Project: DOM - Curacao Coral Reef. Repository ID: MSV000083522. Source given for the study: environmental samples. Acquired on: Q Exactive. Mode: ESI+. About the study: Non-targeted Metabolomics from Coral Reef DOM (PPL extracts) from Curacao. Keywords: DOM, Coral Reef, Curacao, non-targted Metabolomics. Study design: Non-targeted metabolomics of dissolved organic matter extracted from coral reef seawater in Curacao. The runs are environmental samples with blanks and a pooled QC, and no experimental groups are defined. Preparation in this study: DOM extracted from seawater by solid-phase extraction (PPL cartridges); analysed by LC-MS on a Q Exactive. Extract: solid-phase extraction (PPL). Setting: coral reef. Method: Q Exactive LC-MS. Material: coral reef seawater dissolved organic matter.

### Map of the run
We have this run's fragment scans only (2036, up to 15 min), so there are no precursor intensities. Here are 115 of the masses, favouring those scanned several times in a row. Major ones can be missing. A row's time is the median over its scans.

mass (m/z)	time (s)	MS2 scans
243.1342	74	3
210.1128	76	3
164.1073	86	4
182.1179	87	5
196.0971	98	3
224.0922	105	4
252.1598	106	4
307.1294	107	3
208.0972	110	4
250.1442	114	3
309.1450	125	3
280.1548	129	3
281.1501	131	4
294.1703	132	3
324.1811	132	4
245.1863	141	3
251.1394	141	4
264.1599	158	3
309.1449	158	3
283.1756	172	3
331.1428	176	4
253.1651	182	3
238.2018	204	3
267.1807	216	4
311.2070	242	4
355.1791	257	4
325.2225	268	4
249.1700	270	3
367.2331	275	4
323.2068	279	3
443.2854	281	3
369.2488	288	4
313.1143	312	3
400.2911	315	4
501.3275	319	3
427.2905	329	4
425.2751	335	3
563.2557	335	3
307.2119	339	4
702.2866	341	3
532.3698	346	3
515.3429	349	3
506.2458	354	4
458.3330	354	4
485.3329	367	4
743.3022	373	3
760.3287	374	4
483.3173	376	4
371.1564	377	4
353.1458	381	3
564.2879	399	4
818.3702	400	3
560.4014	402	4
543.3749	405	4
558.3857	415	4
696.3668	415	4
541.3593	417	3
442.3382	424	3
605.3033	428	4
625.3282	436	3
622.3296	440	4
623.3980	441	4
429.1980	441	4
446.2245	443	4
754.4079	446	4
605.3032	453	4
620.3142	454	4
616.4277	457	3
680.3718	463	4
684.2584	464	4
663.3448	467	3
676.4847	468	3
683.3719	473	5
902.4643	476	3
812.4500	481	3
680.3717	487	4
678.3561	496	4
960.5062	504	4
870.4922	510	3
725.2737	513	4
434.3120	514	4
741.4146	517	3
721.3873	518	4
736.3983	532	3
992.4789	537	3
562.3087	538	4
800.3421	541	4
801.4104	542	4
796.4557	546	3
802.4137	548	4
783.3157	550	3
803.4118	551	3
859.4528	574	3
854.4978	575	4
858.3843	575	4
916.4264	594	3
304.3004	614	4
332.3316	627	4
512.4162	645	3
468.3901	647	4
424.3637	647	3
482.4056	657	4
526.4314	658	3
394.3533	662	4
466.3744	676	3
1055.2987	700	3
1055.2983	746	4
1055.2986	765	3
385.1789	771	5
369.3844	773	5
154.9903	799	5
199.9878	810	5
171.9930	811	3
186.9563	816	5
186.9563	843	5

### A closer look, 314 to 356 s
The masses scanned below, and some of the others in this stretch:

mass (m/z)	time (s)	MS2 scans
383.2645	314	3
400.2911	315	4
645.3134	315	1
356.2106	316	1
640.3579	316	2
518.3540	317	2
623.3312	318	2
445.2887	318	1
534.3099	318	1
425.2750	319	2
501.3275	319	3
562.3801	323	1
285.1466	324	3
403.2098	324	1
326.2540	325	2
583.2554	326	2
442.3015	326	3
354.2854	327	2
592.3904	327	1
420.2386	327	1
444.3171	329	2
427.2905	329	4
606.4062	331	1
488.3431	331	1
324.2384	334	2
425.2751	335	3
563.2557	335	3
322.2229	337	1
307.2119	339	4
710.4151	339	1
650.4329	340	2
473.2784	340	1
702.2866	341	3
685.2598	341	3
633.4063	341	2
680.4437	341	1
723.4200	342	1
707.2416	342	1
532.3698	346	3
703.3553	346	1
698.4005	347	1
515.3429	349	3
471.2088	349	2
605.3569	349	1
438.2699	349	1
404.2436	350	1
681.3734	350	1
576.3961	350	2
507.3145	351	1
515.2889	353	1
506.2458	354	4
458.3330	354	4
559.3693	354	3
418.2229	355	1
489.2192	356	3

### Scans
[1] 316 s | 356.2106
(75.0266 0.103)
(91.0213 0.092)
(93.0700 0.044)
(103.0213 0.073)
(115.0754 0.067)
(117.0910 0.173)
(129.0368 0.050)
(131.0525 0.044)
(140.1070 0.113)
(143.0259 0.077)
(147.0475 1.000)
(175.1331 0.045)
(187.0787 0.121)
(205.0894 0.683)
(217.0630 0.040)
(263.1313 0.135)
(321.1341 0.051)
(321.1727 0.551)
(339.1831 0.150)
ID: C15H34NO6S+; most likely C15H30O6S as [M+NH4]+. No structure assigned. (p = 0.81).
Peaks:
75.0266 = C3H7S+
91.0213 = C3H7OS+
93.0700 = C7H9+
103.0213 = C4H7OS+
115.0754 = C6H11O2+
117.0910 = C6H13O2+
129.0368 = C6H9OS+
131.0525 = C6H11OS+
147.0475 = C6H11O2S+
175.1331 = C9H19O3+
187.0787 = C9H15O2S+
263.1313 = C12H23O4S+
321.1727 = C15H29O5S+
339.1831 = C15H31O6S+

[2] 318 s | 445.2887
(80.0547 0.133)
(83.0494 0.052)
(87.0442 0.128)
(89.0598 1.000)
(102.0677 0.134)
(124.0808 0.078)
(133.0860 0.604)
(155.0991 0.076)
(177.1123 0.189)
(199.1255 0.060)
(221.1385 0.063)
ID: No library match. Formula: undetermined. Small ions: 133.0860 C6H13O3+, 89.0598 C4H9O2+, 87.0442 C4H7O2+, 83.0494 C5H7O+.

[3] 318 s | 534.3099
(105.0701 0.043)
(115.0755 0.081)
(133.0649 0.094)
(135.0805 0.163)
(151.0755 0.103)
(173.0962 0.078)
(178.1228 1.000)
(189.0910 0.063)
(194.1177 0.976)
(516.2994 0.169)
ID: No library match. Tentative formulas, best first: C26H48NO8S+, score 0.88; C28H45N3O5P+, score 0.09. The first would be C26H47NO8S as [M+H]+. If C26H48NO8S+: assigned product ions: 516.2994 C26H46NO7S+, 194.1177 C11H16NO2+, 189.0910 C12H13O2+, 178.1228 C11H16NO+, 173.0962 C12H13O+, 151.0755 C9H11O2+, 135.0805 C9H11O+, 133.0649 C9H9O+, 115.0755 C6H11O2+, 105.0701 C8H9+. Neutral losses: H2O to 516.2994.

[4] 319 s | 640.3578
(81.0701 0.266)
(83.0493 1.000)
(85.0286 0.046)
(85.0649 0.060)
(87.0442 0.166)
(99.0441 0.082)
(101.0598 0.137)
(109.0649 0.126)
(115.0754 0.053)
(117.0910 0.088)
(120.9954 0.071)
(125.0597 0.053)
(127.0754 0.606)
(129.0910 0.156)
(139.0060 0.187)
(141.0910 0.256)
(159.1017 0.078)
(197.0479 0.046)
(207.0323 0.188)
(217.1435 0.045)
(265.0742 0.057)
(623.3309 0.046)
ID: Ion formula probably C26H58NO14S+. (p = 0.61).
Peaks:
81.0701 = C6H9+
83.0493 = C5H7O+
85.0286 = C4H5O2+
85.0649 = C5H9O+
87.0442 = C4H7O2+
99.0441 = C5H7O2+
101.0598 = C5H9O2+
109.0649 = C7H9O+
115.0754 = C6H11O2+
117.0910 = C6H13O2+
120.9954 = C3H5O3S+
125.0597 = C7H9O2+
127.0754 = C7H11O2+
129.0910 = C7H13O2+
139.0060 = C3H7O4S+
141.0910 = C8H13O2+
159.1017 = C8H15O3+
197.0479 = C6H13O5S+
207.0323 = C7H11O5S+
217.1435 = C11H21O4+
265.0742 = C10H17O6S+
623.3309 = C26H55O14S+

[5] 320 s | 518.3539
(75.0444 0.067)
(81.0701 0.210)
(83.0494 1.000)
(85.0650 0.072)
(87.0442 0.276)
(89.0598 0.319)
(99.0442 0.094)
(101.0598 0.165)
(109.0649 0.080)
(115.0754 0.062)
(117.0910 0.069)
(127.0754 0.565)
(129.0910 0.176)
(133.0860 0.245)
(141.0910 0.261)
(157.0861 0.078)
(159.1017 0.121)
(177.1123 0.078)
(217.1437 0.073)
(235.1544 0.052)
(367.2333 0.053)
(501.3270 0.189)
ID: C23H52NO11+; most likely C23H48O11 as [M+NH4]+. No structure assigned. (p = 0.80).
Peaks:
75.0444 = C3H7O2+
81.0701 = C6H9+
83.0494 = C5H7O+
85.0650 = C5H9O+
87.0442 = C4H7O2+
89.0598 = C4H9O2+
99.0442 = C5H7O2+
101.0598 = C5H9O2+
109.0649 = C7H9O+
115.0754 = C6H11O2+
117.0910 = C6H13O2+
127.0754 = C7H11O2+
129.0910 = C7H13O2+
133.0860 = C6H13O3+
141.0910 = C8H13O2+
157.0861 = C8H13O3+
159.1017 = C8H15O3+
177.1123 = C8H17O4+
217.1437 = C11H21O4+
235.1544 = C11H23O5+
501.3270 = C23H49O11+

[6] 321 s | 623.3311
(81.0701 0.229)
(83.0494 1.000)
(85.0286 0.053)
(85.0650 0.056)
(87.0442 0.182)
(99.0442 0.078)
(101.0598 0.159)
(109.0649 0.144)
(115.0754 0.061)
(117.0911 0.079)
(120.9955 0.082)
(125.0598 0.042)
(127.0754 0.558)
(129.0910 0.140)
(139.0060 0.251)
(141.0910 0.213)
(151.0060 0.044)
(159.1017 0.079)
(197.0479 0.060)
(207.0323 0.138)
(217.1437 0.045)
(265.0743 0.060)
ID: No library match. Formula: undetermined. Small ions: 159.1017 C8H15O3+, 141.0910 C8H13O2+, 129.0910 C7H13O2+, 127.0754 C7H11O2+, 117.0911 C6H13O2+, 115.0754 C6H11O2+, 109.0649 C7H9O+, 101.0598 C5H9O2+, 99.0442 C5H7O2+, 87.0442 C4H7O2+, 85.0650 C5H9O+, 85.0286 C4H5O2+, 83.0494 C5H7O+, 81.0701 C6H9+.

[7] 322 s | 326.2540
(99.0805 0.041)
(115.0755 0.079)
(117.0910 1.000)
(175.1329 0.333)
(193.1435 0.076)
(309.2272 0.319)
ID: Tentatively PPG (5), CC(O)COC(C)COC(C)COC(C)COC(C)CO or a related isomer (C15H32O6, [M+NH4]+). (p = 0.57). Likely class: Organooxygen compounds.
Peaks:
99.0805 = C6H11O+
115.0755 = C6H11O2+
117.0910 = C6H13O2+
175.1329 = C9H19O3+
193.1435 = C9H21O4+
309.2272 = C15H33O6+
Candidates for C15H32O6 [M+NH4]+, with the chance of each:
PPG (5), CC(O)COC(C)COC(C)COC(C)COC(C)CO (0.33)
OCCCOCCCOCCCOCCCOCCCO (0.22)
CC(O)COCC(C)OCC(C)OCC(C)OCC(C)O (in silico) (0.06)
CC(O)COC(C)COCC(C)OCC(C)OCC(C)O (0.04)
CC(O)COCC(C)OC(C)COCC(C)OC(C)CO (0.03)
not listed (0.32)

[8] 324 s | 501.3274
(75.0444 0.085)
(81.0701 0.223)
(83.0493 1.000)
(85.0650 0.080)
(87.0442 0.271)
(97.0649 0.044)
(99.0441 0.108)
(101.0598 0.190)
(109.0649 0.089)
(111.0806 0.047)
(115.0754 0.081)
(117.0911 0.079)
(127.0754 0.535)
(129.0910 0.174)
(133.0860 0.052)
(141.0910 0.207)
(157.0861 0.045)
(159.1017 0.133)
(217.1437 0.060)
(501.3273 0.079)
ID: Appears at about the same time as scan 5, and together they fit one molecule, C23H48O11, as [M+NH4]+ there and [M+H]+ here. That would make the ion C23H49O11+.
Peaks:
75.0444 = C3H7O2+
81.0701 = C6H9+
83.0493 = C5H7O+
85.0650 = C5H9O+
87.0442 = C4H7O2+
97.0649 = C6H9O+
99.0441 = C5H7O2+
101.0598 = C5H9O2+
109.0649 = C7H9O+
111.0806 = C7H11O+
115.0754 = C6H11O2+
117.0911 = C6H13O2+
127.0754 = C7H11O2+
129.0910 = C7H13O2+
133.0860 = C6H13O3+
141.0910 = C8H13O2+
157.0861 = C8H13O3+
159.1017 = C8H15O3+
217.1437 = C11H21O4+
501.3273 = precursor

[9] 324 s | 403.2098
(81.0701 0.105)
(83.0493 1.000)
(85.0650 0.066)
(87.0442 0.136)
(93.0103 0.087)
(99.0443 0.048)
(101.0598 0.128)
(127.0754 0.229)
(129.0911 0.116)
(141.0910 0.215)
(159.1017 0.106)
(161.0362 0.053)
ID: Ion formula probably C17H36ClO8+. (p = 0.61).
Peaks:
81.0701 = C6H9+
83.0493 = C5H7O+
85.0650 = C5H9O+
87.0442 = C4H7O2+
93.0103 = C3H6ClO+
99.0443 = C5H7O2+
101.0598 = C5H9O2+
127.0754 = C7H11O2+
129.0911 = C7H13O2+
141.0910 = C8H13O2+
159.1017 = C8H15O3+
161.0362 = C7H10ClO2+
Candidates for C17H35ClO8 [M+H]+, with the chance of each:
CC(O)COCC(COCC(C)O)(COCC(C)O)COCC(O)CCl (in silico) (0.10)
not listed (0.90)

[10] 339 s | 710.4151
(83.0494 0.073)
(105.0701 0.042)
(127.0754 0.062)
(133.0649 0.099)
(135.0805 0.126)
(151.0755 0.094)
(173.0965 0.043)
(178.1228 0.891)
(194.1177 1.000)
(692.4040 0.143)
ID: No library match. Tentative formulas, best first: C34H64NO12S+, score 0.85. The first would be C34H63NO12S as [M+H]+. If C34H64NO12S+: assigned product ions: 692.4040 C34H62NO11S+, 194.1177 C11H16NO2+, 178.1228 C11H16NO+, 173.0965 C12H13O+, 151.0755 C9H11O2+, 135.0805 C9H11O+, 133.0649 C9H9O+, 127.0754 C7H11O2+, 105.0701 C8H9+, 83.0494 C5H7O+. Neutral losses: H2O to 692.4040.

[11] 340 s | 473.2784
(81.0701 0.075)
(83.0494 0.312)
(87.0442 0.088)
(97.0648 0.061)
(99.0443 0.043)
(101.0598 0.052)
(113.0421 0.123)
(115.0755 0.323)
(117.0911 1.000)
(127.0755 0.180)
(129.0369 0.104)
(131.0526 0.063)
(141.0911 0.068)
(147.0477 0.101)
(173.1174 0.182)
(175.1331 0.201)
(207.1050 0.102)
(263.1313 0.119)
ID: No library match. Formula: undetermined. Small ions: 173.1174 C9H17O3+, 141.0911 C8H13O2+, 127.0755 C7H11O2+, 117.0911 C6H13O2+, 115.0755 C6H11O2+, 101.0598 C5H9O2+, 97.0648 C6H9O+, 87.0442 C4H7O2+, 83.0494 C5H7O+, 81.0701 C6H9+.

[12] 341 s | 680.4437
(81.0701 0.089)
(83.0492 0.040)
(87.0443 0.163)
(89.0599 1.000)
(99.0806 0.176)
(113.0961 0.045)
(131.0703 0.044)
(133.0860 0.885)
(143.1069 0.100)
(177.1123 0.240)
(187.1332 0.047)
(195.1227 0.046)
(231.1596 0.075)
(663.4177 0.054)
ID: C30H66NO15+; most likely C30H62O15 as [M+NH4]+. No structure assigned. (p = 0.98).
Peaks:
81.0701 = C6H9+
83.0492 = C5H7O+
87.0443 = C4H7O2+
89.0599 = C4H9O2+
99.0806 = C6H11O+
113.0961 = C7H13O+
131.0703 = C6H11O3+
133.0860 = C6H13O3+
143.1069 = C8H15O2+
177.1123 = C8H17O4+
187.1332 = C10H19O3+
195.1227 = C8H19O5+
231.1596 = C12H23O4+
663.4177 = C30H63O15+
Candidates for C30H62O15 [M+NH4]+, with the chance of each:
CCC(COCCOCCOCCOCCO)(COCCOCCOCCOCCO)COCCOCCOCCOCCO (in silico) (0.10)
OCCOCCOCCOCCOCCOCCOCCCCOCCOCCOCCOCCOCCOCCOCCO (0.04)
not listed (0.86)

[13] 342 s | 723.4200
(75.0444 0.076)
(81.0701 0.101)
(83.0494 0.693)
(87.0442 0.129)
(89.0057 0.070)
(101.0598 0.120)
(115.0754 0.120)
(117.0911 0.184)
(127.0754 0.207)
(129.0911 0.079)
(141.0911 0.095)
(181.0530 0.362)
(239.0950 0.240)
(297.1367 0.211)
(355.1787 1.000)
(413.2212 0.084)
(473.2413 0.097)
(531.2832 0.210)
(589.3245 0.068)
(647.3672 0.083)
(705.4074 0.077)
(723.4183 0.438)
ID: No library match. Tentative formulas, best first: C32H67O15S+, score 0.67. The first would be C32H66O15S as [M+H]+. If C32H67O15S+: assigned product ions: 705.4074 C32H65O14S+, 647.3672 C29H59O13S+, 589.3245 C26H53O12S+, 531.2832 C23H47O11S+, 473.2413 C20H41O10S+, 413.2212 C18H37O8S+, 355.1787 C15H31O7S+, 297.1367 C12H25O6S+, 239.0950 C9H19O5S+, 181.0530 C6H13O4S+, 141.0911 C8H13O2+, 129.0911 C7H13O2+, 127.0754 C7H11O2+, 117.0911 C6H13O2+, 115.0754 C6H11O2+, 101.0598 C5H9O2+, 89.0057 C3H5OS+, 87.0442 C4H7O2+, 83.0494 C5H7O+, 81.0701 C6H9+, 75.0444 C3H7O2+.

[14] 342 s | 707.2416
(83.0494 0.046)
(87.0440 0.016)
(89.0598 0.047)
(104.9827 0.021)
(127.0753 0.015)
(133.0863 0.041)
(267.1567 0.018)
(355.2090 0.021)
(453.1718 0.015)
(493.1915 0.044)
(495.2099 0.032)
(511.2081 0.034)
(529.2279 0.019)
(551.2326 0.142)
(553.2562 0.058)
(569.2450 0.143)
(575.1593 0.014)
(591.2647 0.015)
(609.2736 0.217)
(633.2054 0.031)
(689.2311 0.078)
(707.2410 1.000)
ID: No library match. Formula: undetermined. Neutral losses: H2O to 689.2311. Small ions: 133.0863 C6H13O3+, 127.0753 C7H11O2+, 89.0598 C4H9O2+, 87.0440 C4H7O2+, 83.0494 C5H7O+.

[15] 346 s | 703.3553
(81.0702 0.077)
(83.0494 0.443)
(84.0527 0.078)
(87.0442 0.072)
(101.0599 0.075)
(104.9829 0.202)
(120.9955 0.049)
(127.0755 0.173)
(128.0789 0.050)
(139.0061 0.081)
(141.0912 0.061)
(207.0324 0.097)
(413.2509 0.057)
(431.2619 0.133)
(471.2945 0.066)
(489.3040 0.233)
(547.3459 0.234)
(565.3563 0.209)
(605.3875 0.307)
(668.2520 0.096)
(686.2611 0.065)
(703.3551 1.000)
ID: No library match. Formula: undetermined. Small ions: 141.0912 C8H13O2+, 127.0755 C7H11O2+, 101.0599 C5H9O2+, 87.0442 C4H7O2+, 83.0494 C5H7O+, 81.0702 C6H9+.

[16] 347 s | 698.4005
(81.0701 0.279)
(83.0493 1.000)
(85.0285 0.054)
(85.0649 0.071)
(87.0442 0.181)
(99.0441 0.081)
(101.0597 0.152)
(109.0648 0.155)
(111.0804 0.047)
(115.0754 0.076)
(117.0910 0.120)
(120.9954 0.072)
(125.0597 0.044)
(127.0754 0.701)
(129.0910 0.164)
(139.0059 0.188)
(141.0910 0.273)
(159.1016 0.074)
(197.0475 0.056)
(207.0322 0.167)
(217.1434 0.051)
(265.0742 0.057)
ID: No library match. Formula: undetermined. Small ions: 159.1016 C8H15O3+, 141.0910 C8H13O2+, 129.0910 C7H13O2+, 127.0754 C7H11O2+, 117.0910 C6H13O2+, 115.0754 C6H11O2+, 109.0648 C7H9O+, 101.0597 C5H9O2+, 99.0441 C5H7O2+, 87.0442 C4H7O2+, 85.0649 C5H9O+, 85.0285 C4H5O2+, 83.0493 C5H7O+, 81.0701 C6H9+.

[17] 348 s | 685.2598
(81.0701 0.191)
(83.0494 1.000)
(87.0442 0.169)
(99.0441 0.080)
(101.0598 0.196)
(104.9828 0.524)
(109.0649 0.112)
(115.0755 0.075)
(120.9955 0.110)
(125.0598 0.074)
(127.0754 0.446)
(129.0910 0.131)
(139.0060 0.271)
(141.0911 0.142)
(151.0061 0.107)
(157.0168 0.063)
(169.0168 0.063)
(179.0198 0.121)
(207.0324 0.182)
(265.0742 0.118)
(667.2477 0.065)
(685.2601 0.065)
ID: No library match. Tentative formulas, best first: C28H50N2O11PS2+, score 0.08. Small ions: 141.0911 C8H13O2+, 129.0910 C7H13O2+, 127.0754 C7H11O2+, 125.0598 C7H9O2+, 115.0755 C6H11O2+, 109.0649 C7H9O+, 101.0598 C5H9O2+, 99.0441 C5H7O2+, 87.0442 C4H7O2+, 83.0494 C5H7O+, 81.0701 C6H9+.

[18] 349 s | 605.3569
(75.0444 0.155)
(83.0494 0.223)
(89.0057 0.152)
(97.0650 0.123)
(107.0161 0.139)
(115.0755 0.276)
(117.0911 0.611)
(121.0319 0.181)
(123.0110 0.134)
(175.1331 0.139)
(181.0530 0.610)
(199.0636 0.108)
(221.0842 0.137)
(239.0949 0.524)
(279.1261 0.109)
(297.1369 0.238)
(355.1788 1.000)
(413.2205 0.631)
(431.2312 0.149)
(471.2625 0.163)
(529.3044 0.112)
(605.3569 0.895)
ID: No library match. Tentative formulas, best first: C27H57O12S+, score 0.12. Small ions: 117.0911 C6H13O2+, 115.0755 C6H11O2+, 97.0650 C6H9O+, 83.0494 C5H7O+, 75.0444 C3H7O2+.

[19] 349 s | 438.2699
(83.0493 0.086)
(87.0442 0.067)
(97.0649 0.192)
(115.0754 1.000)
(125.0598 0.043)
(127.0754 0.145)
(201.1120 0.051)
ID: C20H40NO9+; most likely C20H36O9 as [M+NH4]+. No structure assigned. (p = 0.93).
Peaks:
83.0493 = C5H7O+
87.0442 = C4H7O2+
97.0649 = C6H9O+
115.0754 = C6H11O2+
125.0598 = C7H9O2+
127.0754 = C7H11O2+
201.1120 = C10H17O4+

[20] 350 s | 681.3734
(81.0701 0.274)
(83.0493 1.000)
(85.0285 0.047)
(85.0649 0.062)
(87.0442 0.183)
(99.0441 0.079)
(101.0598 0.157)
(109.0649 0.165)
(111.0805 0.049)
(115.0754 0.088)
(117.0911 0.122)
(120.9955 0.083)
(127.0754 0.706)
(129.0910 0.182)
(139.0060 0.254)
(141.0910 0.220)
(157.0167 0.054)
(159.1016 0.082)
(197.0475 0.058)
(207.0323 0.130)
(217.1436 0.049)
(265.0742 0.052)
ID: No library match. Formula: undetermined. Small ions: 159.1016 C8H15O3+, 141.0910 C8H13O2+, 129.0910 C7H13O2+, 127.0754 C7H11O2+, 117.0911 C6H13O2+, 115.0754 C6H11O2+, 109.0649 C7H9O+, 101.0598 C5H9O2+, 99.0441 C5H7O2+, 87.0442 C4H7O2+, 85.0649 C5H9O+, 83.0493 C5H7O+, 81.0701 C6H9+.

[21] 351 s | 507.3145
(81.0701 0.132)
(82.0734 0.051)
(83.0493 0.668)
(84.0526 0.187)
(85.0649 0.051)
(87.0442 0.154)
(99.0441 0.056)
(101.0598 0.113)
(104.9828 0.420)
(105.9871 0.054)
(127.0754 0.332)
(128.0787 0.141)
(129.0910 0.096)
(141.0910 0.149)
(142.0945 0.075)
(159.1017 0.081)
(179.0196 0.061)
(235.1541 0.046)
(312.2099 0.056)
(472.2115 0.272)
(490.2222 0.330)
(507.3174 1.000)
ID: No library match. Formula: undetermined. Small ions: 159.1017 C8H15O3+, 141.0910 C8H13O2+, 129.0910 C7H13O2+, 127.0754 C7H11O2+, 101.0598 C5H9O2+, 99.0441 C5H7O2+, 87.0442 C4H7O2+, 85.0649 C5H9O+, 83.0493 C5H7O+, 81.0701 C6H9+.

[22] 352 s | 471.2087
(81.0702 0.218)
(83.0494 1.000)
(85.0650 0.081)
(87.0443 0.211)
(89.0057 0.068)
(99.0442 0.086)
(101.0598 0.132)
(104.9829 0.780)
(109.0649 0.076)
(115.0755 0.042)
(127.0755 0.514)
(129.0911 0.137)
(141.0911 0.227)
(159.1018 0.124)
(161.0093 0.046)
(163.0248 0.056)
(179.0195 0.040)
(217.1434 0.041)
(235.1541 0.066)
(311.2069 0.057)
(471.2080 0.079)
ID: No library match. Formula: undetermined. Small ions: 159.1018 C8H15O3+, 141.0911 C8H13O2+, 129.0911 C7H13O2+, 127.0755 C7H11O2+, 109.0649 C7H9O+, 101.0598 C5H9O2+, 99.0442 C5H7O2+, 87.0443 C4H7O2+, 85.0650 C5H9O+, 83.0494 C5H7O+, 81.0702 C6H9+.

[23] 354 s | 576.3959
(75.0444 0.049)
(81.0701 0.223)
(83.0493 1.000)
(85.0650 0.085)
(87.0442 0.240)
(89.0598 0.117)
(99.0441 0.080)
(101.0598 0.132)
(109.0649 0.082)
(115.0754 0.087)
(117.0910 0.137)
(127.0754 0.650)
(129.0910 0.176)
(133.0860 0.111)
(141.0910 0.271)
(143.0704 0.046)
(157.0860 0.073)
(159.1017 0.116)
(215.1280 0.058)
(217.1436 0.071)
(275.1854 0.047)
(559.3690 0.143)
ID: C26H58NO12+; most likely C26H54O12 as [M+NH4]+. No structure assigned. (p = 0.83).
Peaks:
75.0444 = C3H7O2+
81.0701 = C6H9+
83.0493 = C5H7O+
85.0650 = C5H9O+
87.0442 = C4H7O2+
89.0598 = C4H9O2+
99.0441 = C5H7O2+
101.0598 = C5H9O2+
109.0649 = C7H9O+
115.0754 = C6H11O2+
117.0910 = C6H13O2+
127.0754 = C7H11O2+
129.0910 = C7H13O2+
133.0860 = C6H13O3+
141.0910 = C8H13O2+
143.0704 = C7H11O3+
157.0860 = C8H13O3+
159.1017 = C8H15O3+
215.1280 = C11H19O4+
217.1436 = C11H21O4+
275.1854 = C14H27O5+
559.3690 = C26H55O12+

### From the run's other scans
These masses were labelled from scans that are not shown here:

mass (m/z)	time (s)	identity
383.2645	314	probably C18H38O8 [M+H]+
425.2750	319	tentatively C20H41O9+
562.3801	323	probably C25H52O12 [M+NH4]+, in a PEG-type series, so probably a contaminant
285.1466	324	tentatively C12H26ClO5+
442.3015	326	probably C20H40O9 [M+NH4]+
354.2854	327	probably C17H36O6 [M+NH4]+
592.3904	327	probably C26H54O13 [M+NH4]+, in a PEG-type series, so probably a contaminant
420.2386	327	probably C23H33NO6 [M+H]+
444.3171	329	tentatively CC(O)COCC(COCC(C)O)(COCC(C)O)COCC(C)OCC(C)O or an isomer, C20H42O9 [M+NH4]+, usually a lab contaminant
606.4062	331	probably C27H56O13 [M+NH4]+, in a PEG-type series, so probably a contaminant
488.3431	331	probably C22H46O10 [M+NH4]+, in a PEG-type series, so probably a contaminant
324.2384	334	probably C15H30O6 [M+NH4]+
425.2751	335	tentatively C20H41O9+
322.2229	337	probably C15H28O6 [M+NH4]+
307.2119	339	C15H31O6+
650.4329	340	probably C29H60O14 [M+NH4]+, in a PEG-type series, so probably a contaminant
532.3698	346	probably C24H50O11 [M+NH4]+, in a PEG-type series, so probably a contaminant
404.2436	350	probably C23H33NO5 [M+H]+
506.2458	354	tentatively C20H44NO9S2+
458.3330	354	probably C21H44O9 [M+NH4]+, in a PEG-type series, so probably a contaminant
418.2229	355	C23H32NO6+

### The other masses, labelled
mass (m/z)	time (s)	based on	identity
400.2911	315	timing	probably [M+NH4]+ of the molecule that gives 383.2645 (C18H38O8)
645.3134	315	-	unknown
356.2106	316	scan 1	probably C15H30O6S [M+NH4]+
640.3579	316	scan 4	tentatively C26H58NO14S+
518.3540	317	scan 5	probably C23H48O11 [M+NH4]+, in a PEG-type series, so probably a contaminant
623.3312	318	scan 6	unknown
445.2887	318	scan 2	unknown
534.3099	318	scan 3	unknown
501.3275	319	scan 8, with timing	probably [M+H]+ of the molecule that gives 518.3540 (C23H48O11), in a PEG-type series, so probably a contaminant
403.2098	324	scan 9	tentatively C17H36ClO8+
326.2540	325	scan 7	tentatively PPG (5) or an isomer, C15H32O6 [M+NH4]+, usually a lab contaminant
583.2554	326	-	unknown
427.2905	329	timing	probably [M+H]+ of the molecule that gives 444.3171 (tentatively CC(O)COCC(COCC(C)O)(COCC(C)O)COCC(C)OCC(C)O or an isomer), usually a lab contaminant
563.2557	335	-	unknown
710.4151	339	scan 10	unknown
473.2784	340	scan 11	unknown
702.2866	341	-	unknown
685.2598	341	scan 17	unknown
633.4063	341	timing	probably [M+H]+ of the molecule that gives 650.4329 (C29H60O14), in a PEG-type series, so probably a contaminant
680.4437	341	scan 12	probably C30H62O15 [M+NH4]+
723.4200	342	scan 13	unknown
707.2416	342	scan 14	unknown
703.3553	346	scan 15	unknown
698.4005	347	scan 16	unknown
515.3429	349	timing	probably [M+H]+ of the molecule that gives 532.3698 (C24H50O11), in a PEG-type series, so probably a contaminant
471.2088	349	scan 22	unknown
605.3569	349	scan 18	unknown
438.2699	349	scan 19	probably C20H36O9 [M+NH4]+
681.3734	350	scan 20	unknown
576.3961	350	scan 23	probably C26H54O12 [M+NH4]+, in a PEG-type series, so probably a contaminant
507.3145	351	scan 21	unknown
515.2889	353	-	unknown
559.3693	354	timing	probably [M+H]+ of the molecule that gives 576.3961 (C26H54O12), in a PEG-type series, so probably a contaminant
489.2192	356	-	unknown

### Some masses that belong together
- At 314 s, 2 masses probably come from one molecule, C18H38O8: 383.2645 [M+H]+ and 400.2911 [M+NH4]+.
- At 317 s, 2 masses probably come from one molecule, C23H48O11, in a PEG-type series, so probably a contaminant: 518.3540 [M+NH4]+ and 501.3275 [M+H]+.
- At 329 s, 2 masses probably come from one molecule, tentatively CC(O)COCC(COCC(C)O)(COCC(C)O)COCC(C)OCC(C)O or an isomer (C20H42O9), usually a lab contaminant: 444.3171 [M+NH4]+ and 427.2905 [M+H]+.
- At 340 s, 2 masses probably come from one molecule, C29H60O14, in a PEG-type series, so probably a contaminant: 650.4329 [M+NH4]+ and 633.4063 [M+H]+.
- At 346 s, 2 masses probably come from one molecule, C24H50O11, in a PEG-type series, so probably a contaminant: 532.3698 [M+NH4]+ and 515.3429 [M+H]+.
- At 350 s, 2 masses probably come from one molecule, C26H54O12, in a PEG-type series, so probably a contaminant: 576.3961 [M+NH4]+ and 559.3693 [M+H]+.